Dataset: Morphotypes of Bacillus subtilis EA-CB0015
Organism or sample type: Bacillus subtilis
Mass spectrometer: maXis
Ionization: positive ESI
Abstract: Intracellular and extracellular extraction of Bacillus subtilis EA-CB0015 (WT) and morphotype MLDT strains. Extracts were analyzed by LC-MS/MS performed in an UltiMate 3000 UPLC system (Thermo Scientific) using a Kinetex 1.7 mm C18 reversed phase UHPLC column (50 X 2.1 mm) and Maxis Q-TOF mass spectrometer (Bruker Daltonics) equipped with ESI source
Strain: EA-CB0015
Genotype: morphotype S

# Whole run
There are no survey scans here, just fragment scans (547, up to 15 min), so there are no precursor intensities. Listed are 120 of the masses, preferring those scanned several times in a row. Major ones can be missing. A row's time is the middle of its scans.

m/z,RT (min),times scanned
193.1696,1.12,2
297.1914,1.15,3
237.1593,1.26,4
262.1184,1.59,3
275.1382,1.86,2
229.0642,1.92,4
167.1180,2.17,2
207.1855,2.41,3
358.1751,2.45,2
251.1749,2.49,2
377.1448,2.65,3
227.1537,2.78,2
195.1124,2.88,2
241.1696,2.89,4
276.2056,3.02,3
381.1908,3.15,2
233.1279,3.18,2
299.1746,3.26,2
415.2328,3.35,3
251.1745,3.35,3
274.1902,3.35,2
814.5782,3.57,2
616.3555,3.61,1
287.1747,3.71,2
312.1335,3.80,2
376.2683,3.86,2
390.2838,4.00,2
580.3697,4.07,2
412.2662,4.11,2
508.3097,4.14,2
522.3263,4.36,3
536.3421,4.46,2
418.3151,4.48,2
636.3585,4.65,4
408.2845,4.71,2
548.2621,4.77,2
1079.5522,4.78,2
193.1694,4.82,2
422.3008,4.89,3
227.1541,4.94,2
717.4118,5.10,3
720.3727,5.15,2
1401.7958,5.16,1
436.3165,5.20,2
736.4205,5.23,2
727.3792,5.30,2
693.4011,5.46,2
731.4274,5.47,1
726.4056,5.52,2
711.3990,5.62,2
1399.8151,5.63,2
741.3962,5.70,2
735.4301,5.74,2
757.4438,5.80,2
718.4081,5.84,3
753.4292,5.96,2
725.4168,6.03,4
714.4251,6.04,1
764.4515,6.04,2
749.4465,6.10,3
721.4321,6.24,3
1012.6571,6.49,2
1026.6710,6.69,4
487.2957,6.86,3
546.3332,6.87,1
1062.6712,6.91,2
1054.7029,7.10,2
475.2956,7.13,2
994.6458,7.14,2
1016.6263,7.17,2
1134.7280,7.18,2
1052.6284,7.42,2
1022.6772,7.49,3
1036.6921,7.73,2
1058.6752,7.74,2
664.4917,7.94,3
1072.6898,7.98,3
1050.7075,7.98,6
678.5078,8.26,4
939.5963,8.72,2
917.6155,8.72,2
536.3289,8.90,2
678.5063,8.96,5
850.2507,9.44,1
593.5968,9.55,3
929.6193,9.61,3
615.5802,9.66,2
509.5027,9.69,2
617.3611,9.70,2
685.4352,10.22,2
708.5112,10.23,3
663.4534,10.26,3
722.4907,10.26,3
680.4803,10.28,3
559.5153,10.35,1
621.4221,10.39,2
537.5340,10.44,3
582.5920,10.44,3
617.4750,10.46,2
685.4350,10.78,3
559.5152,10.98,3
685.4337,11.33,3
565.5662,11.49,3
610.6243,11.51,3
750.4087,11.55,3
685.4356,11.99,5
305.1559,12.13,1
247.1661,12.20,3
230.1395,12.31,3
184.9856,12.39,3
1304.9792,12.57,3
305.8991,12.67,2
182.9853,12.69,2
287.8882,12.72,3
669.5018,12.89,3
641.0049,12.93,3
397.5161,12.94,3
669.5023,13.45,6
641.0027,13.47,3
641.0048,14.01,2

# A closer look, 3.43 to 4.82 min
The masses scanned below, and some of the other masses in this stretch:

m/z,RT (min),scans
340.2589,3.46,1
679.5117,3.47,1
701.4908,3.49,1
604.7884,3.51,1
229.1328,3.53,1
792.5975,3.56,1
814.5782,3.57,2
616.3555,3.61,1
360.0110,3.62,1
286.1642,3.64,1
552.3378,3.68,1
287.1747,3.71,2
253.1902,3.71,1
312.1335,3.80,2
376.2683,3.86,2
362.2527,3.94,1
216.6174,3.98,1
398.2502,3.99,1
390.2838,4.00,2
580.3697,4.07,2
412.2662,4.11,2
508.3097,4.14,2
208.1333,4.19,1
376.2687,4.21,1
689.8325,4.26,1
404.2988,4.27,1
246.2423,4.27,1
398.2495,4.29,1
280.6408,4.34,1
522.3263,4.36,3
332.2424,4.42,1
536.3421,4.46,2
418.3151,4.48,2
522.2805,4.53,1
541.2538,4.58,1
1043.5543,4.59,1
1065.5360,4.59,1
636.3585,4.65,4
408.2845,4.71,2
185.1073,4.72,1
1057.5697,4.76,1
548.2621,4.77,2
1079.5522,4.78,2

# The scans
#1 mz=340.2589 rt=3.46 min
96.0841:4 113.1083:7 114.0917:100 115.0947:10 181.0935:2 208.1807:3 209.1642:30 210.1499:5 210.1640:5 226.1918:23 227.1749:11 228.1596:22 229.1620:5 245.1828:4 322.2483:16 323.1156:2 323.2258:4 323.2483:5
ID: Tentatively O=C1CCCCCNC(=O)CCCCCNC(=O)CCCCCN1 (C18H33N3O3, [M+H]+).
Ranked candidates: O=C1CCCCCNC(=O)CCCCCNC(=O)CCCCCN1 as [M+H]+ 0.68; 6-[6-(6-aminohexanoylamino)hexanoylamino]hexanoic acid, NCCCCCC(=O)NCCCCCC(=O)NCCCCCC(=O)O as [M+H-H2O]+ 0.05; something else 0.27
Annotated peaks: 113.1083 = C6H13N2+; 114.0917 = C6H12NO+; 209.1642 = C12H21N2O+; 210.1499 = C12H20NO2+; 226.1918 = C12H24N3O+; 227.1749 = C12H23N2O2+; 228.1596 = C12H22NO3+; 322.2483 = C18H32N3O2+ (loss of H2O)

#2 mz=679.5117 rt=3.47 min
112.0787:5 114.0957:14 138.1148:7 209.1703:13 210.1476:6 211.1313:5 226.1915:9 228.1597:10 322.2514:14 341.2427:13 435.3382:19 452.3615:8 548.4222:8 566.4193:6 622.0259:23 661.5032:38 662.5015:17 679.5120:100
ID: Elutes with scan 1, and the two masses fit one molecule, C18H33N3O3, as [M+H]+ there and [2M+H]+ here. That would make the ion C36H67N6O6+.
Annotated peaks: 226.1915 = C12H24N3O+; 228.1597 = C12H22NO3+; 452.3615 = C24H46N5O3+; 566.4193 = C31H56N3O6+; 661.5032 = C36H65N6O5+ (loss of H2O); 679.5120 = C36H67N6O6+ (precursor)

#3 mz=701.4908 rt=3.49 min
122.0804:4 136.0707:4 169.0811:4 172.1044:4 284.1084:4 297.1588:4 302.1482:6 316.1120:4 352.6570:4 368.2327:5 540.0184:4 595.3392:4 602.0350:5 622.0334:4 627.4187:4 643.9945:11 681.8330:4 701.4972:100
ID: Composition C36H66N6NaO6+; not identified further. This ion alone may not settle the call.
Annotated peaks: 284.1084 = C20H14NO+; 627.4187 = C32H56N6NaO5+ (loss of C4H10O); 701.4972 = C36H66N6NaO6+ (precursor)

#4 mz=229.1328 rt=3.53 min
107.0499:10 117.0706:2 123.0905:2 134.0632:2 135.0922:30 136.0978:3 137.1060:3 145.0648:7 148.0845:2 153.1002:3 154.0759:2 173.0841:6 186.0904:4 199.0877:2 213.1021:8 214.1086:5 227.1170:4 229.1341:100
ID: Best ion formula, uncertain: C14H17N2O+.
Annotated peaks: 107.0499 = C7H7O+; 117.0706 = C9H9+; 135.0922 = C8H11N2+ (loss of C6H6O); 145.0648 = C10H9O+ (loss of C4H8N2); 186.0904 = C12H12NO+ (loss of C2H5N); 199.0877 = C12H11N2O+ (loss of C2H6); 213.1021 = C13H13N2O+ (loss of CH4); 229.1341 = C14H17N2O+ (precursor)

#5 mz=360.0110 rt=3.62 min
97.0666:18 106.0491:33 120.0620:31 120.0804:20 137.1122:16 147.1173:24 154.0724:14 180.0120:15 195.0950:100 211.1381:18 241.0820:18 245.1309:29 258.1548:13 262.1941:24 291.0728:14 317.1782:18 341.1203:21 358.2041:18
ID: By mass alone: 147.1173 C11H15+, 106.0491 C3H8NO3+.

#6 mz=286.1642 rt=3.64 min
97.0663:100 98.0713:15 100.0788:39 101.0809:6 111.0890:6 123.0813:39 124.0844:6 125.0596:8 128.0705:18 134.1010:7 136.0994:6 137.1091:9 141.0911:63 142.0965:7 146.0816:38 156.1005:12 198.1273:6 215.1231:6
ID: C14H24NO5+; most likely C14H23NO5 as [M+H]+. No structure assigned.
Annotated peaks: 97.0663 = C6H9O+; 123.0813 = C8H11O+; 125.0596 = C7H9O2+; 128.0705 = C6H10NO2+; 141.0911 = C8H13O2+; 146.0816 = C6H12NO3+

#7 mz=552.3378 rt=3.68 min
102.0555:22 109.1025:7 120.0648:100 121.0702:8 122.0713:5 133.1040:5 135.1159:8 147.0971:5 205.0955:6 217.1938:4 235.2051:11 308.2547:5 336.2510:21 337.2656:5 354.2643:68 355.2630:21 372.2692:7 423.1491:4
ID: Best ion formula, uncertain: C26H50NO11+. This scan alone may not settle the call.
Annotated peaks: 102.0555 = C4H8NO2+; 109.1025 = C8H13+; 120.0648 = C4H10NO3+; 135.1159 = C10H15+; 217.1938 = C16H25+; 235.2051 = C16H27O+; 354.2643 = C20H36NO4+; 355.2630 = C24H35O2+

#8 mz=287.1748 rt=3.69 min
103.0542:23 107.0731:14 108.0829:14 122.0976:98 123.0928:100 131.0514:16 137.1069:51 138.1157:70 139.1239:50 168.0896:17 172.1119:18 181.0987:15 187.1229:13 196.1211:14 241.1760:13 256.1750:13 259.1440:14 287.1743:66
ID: C17H23N2O2+; most likely C17H22N2O2 as [M+H]+. No structure assigned.
Annotated peaks: 103.0542 = C8H7+; 122.0976 = C8H12N+; 123.0928 = C7H11N2+; 137.1069 = C8H13N2+; 139.1239 = C8H15N2+; 172.1119 = C12H14N+; 181.0987 = C9H13N2O2+; 187.1229 = C12H15N2+; 259.1440 = C15H19N2O2+ (loss of C2H4); 287.1743 = C17H23N2O2+ (precursor)

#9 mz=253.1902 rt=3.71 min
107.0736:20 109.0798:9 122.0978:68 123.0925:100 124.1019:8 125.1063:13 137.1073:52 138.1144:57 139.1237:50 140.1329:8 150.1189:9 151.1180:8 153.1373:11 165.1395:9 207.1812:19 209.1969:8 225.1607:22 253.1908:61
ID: C14H25N2O2+; most likely C14H24N2O2 as [M+H]+. No structure assigned. Likely class: Carboxylic acids and derivatives.
Annotated peaks: 122.0978 = C8H12N+; 123.0925 = C7H11N2+; 125.1063 = C7H13N2+; 137.1073 = C8H13N2+; 139.1237 = C8H15N2+; 165.1395 = C10H17N2+ (loss of C4H8O2); 225.1607 = C12H21N2O2+ (loss of C2H4); 253.1908 = C14H25N2O2+ (precursor)

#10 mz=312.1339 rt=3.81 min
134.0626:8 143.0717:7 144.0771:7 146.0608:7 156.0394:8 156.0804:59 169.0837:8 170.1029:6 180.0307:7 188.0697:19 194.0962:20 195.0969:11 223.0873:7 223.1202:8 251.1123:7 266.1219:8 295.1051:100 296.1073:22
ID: Best ion formula, uncertain: C17H18N3O3+.

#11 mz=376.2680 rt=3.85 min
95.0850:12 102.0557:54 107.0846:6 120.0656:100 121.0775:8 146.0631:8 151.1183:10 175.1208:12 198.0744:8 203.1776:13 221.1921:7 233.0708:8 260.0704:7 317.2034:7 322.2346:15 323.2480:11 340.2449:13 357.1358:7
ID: Best ion formula, uncertain: C19H38NO6+.
Annotated peaks: 95.0850 = C7H11+; 102.0557 = C4H8NO2+; 107.0846 = C8H11+; 120.0656 = C4H10NO3+

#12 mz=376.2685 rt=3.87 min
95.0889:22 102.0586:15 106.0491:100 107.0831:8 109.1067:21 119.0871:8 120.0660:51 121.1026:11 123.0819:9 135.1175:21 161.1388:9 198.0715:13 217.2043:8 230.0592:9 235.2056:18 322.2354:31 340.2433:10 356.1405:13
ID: Best ion formula, uncertain: C19H38NO6+.
Annotated peaks: 106.0491 = C3H8NO3+; 119.0871 = C9H11+; 120.0660 = C4H10NO3+; 121.1026 = C9H13+; 123.0819 = C8H11O+; 135.1175 = C10H15+; 235.2056 = C16H27O+

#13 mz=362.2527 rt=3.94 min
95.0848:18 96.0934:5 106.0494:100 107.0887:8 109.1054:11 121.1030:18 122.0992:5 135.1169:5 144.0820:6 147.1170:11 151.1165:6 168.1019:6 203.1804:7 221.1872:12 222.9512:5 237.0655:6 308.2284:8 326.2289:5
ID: Composition C18H36NO6+; not identified further. This scan alone may not settle the call.
Ranked candidates for C18H35NO6 [M+H]+: Broussonetine F, O=C(CCCCO)CCCCCCCC(O)C1NC(CO)C(O)C1O 0.11; Broussonetine E, O=C(CCCO)CCCCCCCCC(O)C1NC(CO)C(O)C1O 0.03; something else 0.86
Annotated peaks: 95.0848 = C7H11+; 106.0494 = C3H8NO3+; 121.1030 = C9H13+; 135.1169 = C10H15+; 144.0820 = C10H10N+; 147.1170 = C11H15+; 168.1019 = C9H14NO2+; 203.1804 = C15H23+

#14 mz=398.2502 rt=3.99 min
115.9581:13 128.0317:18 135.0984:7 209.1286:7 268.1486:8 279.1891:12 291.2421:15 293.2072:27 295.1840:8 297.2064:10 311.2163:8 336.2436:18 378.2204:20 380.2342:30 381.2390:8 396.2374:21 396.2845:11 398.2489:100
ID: Composition C19H37NNaO6+; not identified further. This ion alone may not settle the call.

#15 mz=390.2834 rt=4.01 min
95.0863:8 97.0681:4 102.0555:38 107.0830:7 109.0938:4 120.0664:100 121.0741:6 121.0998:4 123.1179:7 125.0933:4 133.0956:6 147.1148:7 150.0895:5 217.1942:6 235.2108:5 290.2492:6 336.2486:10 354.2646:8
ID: C20H40NO6+; most likely C20H39NO6 as [M+H]+. No structure assigned.
Annotated peaks: 95.0863 = C7H11+; 102.0555 = C4H8NO2+; 120.0664 = C4H10NO3+; 123.1179 = C9H15+; 290.2492 = C19H32NO+; 354.2646 = C20H36NO4+ (loss of 2 H2O)

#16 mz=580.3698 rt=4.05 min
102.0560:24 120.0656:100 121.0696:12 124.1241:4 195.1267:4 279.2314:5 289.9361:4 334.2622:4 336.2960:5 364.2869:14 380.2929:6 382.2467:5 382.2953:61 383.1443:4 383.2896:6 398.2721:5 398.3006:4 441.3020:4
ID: By mass alone: 120.0656 C4H10NO3+, 102.0560 C4H8NO2+.

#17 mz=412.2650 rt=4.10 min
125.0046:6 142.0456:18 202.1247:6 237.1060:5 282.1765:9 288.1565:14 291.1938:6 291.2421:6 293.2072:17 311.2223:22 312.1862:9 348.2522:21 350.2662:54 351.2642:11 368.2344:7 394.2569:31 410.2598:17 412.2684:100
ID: Best ion formula, uncertain: C20H39NNaO6+. This ion alone may not settle the call.
Annotated peaks: 202.1247 = C13H16NO+; 293.2072 = C16H30NaO3+; 348.2522 = C19H35NNaO3+ (loss of CH2O2 + H2O); 350.2662 = C19H37NNaO3+ (loss of CH2O3); 394.2569 = C20H37NNaO5+ (loss of H2O); 412.2684 = C20H39NNaO6+ (precursor)

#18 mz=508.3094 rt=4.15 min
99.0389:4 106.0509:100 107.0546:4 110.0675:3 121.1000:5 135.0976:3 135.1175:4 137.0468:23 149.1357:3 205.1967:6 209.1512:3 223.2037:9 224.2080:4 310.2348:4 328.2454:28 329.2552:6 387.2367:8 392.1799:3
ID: Best ion formula, uncertain: C24H46NO10+. This scan alone may not settle the call.
Ranked candidates for C24H45NO10 [M+H]+: Broussonetine A, O=C(CCCO)CCCCCCCCCC1NC(CO)C(O)C1OC1OC(CO)C(O)C(O)C1O 0.14; Broussonetine B, O=C(CCCCO)CCCCCCCCC1NC(CO)C(O)C1OC1OC(CO)C(O)C(O)C1O 0.13; O=C(O)CC(CCCCCCCCCC1CCC(O)C(CO)N1)OC1OC(CO)C(O)C(O)C1O 0.03; something else 0.70
Annotated peaks: 106.0509 = C3H8NO3+; 205.1967 = C15H25+; 387.2367 = C20H35O7+

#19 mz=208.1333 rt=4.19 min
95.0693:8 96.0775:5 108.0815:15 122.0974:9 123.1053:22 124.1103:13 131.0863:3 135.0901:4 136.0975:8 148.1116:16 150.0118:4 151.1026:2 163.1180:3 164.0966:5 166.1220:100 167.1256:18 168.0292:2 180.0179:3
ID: Best ion formula, uncertain: C12H18NO2+. This scan alone may not settle the call.
Annotated peaks: 108.0815 = C7H10N+; 122.0974 = C8H12N+ (loss of C4H6O2); 148.1116 = C10H14N+ (loss of C2H4O2); 166.1220 = C10H16NO+ (loss of C2H2O)

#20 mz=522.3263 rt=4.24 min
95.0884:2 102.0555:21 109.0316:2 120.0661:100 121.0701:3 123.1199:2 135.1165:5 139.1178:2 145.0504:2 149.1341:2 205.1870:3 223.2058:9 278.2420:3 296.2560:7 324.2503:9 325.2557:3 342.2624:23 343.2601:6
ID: C25H48NO10+; most likely C25H47NO10 as [M+H]+. No structure assigned.
Annotated peaks: 102.0555 = C4H8NO2+; 120.0661 = C4H10NO3+; 135.1165 = C10H15+; 223.2058 = C15H27O+; 342.2624 = C19H36NO4+

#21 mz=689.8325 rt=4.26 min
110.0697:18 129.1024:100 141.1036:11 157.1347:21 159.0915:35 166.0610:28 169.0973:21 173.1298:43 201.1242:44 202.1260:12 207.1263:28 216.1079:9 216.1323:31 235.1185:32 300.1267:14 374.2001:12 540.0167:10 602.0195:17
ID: By mass alone: 141.1036 C7H13N2O+.

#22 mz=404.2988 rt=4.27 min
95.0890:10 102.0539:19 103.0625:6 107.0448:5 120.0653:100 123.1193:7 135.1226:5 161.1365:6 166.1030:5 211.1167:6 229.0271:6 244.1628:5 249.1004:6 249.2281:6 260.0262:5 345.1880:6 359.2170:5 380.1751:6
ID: Candidate ion formulas, none certain: C21H42NO6+, score 0.12. By mass alone: 120.0653 C4H10NO3+, 102.0539 C4H8NO2+.

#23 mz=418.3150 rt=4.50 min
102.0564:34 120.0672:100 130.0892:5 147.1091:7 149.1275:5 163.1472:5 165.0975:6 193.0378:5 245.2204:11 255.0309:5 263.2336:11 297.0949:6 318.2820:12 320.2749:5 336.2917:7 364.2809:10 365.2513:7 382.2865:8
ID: Best ion formula, uncertain: C22H44NO6+.
Annotated peaks: 102.0564 = C4H8NO2+; 120.0672 = C4H10NO3+; 163.1472 = C12H19+; 318.2820 = C21H36NO+; 336.2917 = C21H38NO2+

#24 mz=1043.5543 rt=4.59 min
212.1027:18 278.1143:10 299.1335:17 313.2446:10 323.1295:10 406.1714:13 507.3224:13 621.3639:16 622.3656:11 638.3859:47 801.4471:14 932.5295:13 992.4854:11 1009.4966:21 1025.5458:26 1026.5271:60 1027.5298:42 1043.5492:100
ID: [M+H]+ of C48H74N12O14; a weak lead is epichlicin, CCCCCCCCCCCC1CC(=O)NC(CC(N)=O)C(=O)NC(Cc2ccc(O)cc2)C(=O)NC(CC(N)=O)C(=O)NC(CCC(N)=O)C(=O)NC(CO)C(=O)NC(CC(N)=O)C(=O)N2CCCC2C(=O)N1 or something close to it.
Annotated peaks: 1025.5458 = C48H73N12O13+ (loss of H2O); 1026.5271 = C48H72N11O14+ (loss of NH3); 1027.5298 = C47H71N12O14+ (loss of CH4); 1043.5492 = C48H75N12O14+ (precursor)

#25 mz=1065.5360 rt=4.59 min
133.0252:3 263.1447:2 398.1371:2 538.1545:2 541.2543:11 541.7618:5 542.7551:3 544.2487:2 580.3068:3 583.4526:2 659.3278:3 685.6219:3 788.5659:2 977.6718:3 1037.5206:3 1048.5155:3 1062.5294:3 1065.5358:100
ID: Elutes with scan 24, and the two masses fit one molecule, C48H74N12O14, as [M+H]+ there and [M+Na]+ here. So this ion is probably C48H74N12NaO14+.

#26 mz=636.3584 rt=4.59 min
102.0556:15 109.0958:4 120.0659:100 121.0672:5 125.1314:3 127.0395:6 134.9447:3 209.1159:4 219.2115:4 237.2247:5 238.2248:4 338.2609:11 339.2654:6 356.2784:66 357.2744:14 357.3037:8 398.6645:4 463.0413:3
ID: C30H54NO13+; most likely C30H53NO13 as [M+H]+. No structure assigned.
Annotated peaks: 102.0556 = C4H8NO2+; 120.0659 = C4H10NO3+; 127.0395 = C6H7O3+; 219.2115 = C16H27+; 356.2784 = C20H38NO4+

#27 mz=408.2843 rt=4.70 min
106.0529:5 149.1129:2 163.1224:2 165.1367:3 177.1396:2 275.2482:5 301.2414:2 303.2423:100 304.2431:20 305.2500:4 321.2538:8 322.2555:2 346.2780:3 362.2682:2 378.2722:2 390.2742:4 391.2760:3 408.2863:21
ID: Candidate ion formulas, none certain: C22H38N3O4+, score 0.74. If right, neutral C22H37N3O4, [M+H]+. If C22H38N3O4+: fragment formulas: 321.2538 C19H33N2O2+, 305.2500 C20H33O2+, 303.2423 C19H31N2O+, 275.2482 C18H31N2+.

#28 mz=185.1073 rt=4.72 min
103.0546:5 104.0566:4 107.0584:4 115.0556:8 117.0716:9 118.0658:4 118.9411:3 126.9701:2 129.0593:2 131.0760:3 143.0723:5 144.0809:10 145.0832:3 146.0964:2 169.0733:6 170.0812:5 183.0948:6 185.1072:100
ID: Composition C12H13N2+; not identified further.

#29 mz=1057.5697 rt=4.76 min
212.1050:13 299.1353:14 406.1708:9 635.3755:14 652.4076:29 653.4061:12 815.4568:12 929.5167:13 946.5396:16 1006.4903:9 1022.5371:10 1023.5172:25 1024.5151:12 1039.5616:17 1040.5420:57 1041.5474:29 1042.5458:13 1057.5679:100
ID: C49H77N12O14+; most likely C49H76N12O14 as [M+H]+. No structure assigned.
Annotated peaks: 1022.5371 = C49H72N11O13+ (loss of H2O + NH3); 1039.5616 = C49H75N12O13+ (loss of H2O); 1040.5420 = C49H74N11O14+ (loss of NH3); 1041.5474 = C48H73N12O14+ (loss of CH4); 1057.5679 = C49H77N12O14+ (precursor)

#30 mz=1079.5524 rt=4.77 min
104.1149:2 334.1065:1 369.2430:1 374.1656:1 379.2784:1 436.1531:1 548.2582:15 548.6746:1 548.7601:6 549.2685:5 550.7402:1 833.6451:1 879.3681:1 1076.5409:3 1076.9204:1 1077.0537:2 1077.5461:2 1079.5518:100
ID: Comes out with scan 29, and the two masses fit one molecule, C49H76N12O14, as [M+H]+ there and [M+Na]+ here. So this ion is probably C49H76N12NaO14+.

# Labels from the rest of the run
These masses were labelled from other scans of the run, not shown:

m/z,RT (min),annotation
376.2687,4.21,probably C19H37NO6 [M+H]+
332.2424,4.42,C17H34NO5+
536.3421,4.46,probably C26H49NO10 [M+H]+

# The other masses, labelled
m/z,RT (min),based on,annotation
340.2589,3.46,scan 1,"tentatively O=C1CCCCCNC(=O)CCCCCNC(=O)CCCCCN1, C18H33N3O3 [M+H]+, usually a lab contaminant"
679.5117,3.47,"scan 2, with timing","probably [2M+H]+ of the molecule that gives 340.2589 (tentatively O=C1CCCCCNC(=O)CCCCCNC(=O)CCCCCN1), usually a lab contaminant"
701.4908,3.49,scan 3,probably C36H66N6NaO6+
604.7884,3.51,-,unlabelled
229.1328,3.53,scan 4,tentatively C14H17N2O+
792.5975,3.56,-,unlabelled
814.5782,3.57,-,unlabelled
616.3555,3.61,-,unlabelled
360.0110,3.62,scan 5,unlabelled
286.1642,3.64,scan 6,probably C14H23NO5 [M+H]+
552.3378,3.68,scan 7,tentatively C26H50NO11+
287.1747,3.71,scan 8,probably C17H22N2O2 [M+H]+
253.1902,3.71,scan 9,probably C14H24N2O2 [M+H]+
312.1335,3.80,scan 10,tentatively C17H18N3O3+
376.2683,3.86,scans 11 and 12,tentatively C19H38NO6+
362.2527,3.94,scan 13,probably C18H36NO6+
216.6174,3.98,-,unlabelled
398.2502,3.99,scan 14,probably C19H37NNaO6+
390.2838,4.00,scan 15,probably C20H39NO6 [M+H]+
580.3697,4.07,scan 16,unlabelled
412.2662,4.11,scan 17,tentatively C20H39NNaO6+
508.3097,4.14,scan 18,tentatively C24H46NO10+
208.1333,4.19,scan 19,tentatively C12H18NO2+
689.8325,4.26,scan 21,unlabelled
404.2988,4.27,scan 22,unlabelled
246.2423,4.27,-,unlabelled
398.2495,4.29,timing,probably [M+Na]+ of the molecule that gives 376.2687 (C19H37NO6)
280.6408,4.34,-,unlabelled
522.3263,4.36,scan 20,probably C25H47NO10 [M+H]+
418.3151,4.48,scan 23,tentatively C22H44NO6+
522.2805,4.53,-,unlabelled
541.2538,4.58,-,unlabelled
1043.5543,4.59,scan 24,"tentatively epichlicin or an isomer, C48H74N12O14 [M+H]+"
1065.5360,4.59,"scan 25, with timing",probably [M+Na]+ of the molecule that gives 1043.5543 (tentatively epichlicin or an isomer)
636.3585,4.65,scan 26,probably C30H53NO13 [M+H]+
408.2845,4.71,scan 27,unlabelled
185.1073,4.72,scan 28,probably C12H13N2+
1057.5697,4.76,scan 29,probably C49H76N12O14 [M+H]+
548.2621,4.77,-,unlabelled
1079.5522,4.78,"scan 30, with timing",probably [M+Na]+ of the molecule that gives 1057.5697 (C49H76N12O14)

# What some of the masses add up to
- At 3.46 min, 2 masses probably come from one molecule, tentatively O=C1CCCCCNC(=O)CCCCCNC(=O)CCCCCN1 (C18H33N3O3), usually a lab contaminant: 340.2589 [M+H]+ and 679.5117 [2M+H]+.
- At 4.21 min, 2 masses probably come from one molecule, C19H37NO6: 376.2687 [M+H]+ and 398.2495 [M+Na]+.
- At 4.59 min, 2 masses probably come from one molecule, tentatively epichlicin or an isomer (C48H74N12O14): 1043.5543 [M+H]+ and 1065.5360 [M+Na]+.
- At 4.76 min, 2 masses probably come from one molecule, C49H76N12O14: 1057.5697 [M+H]+ and 1079.5522 [M+Na]+.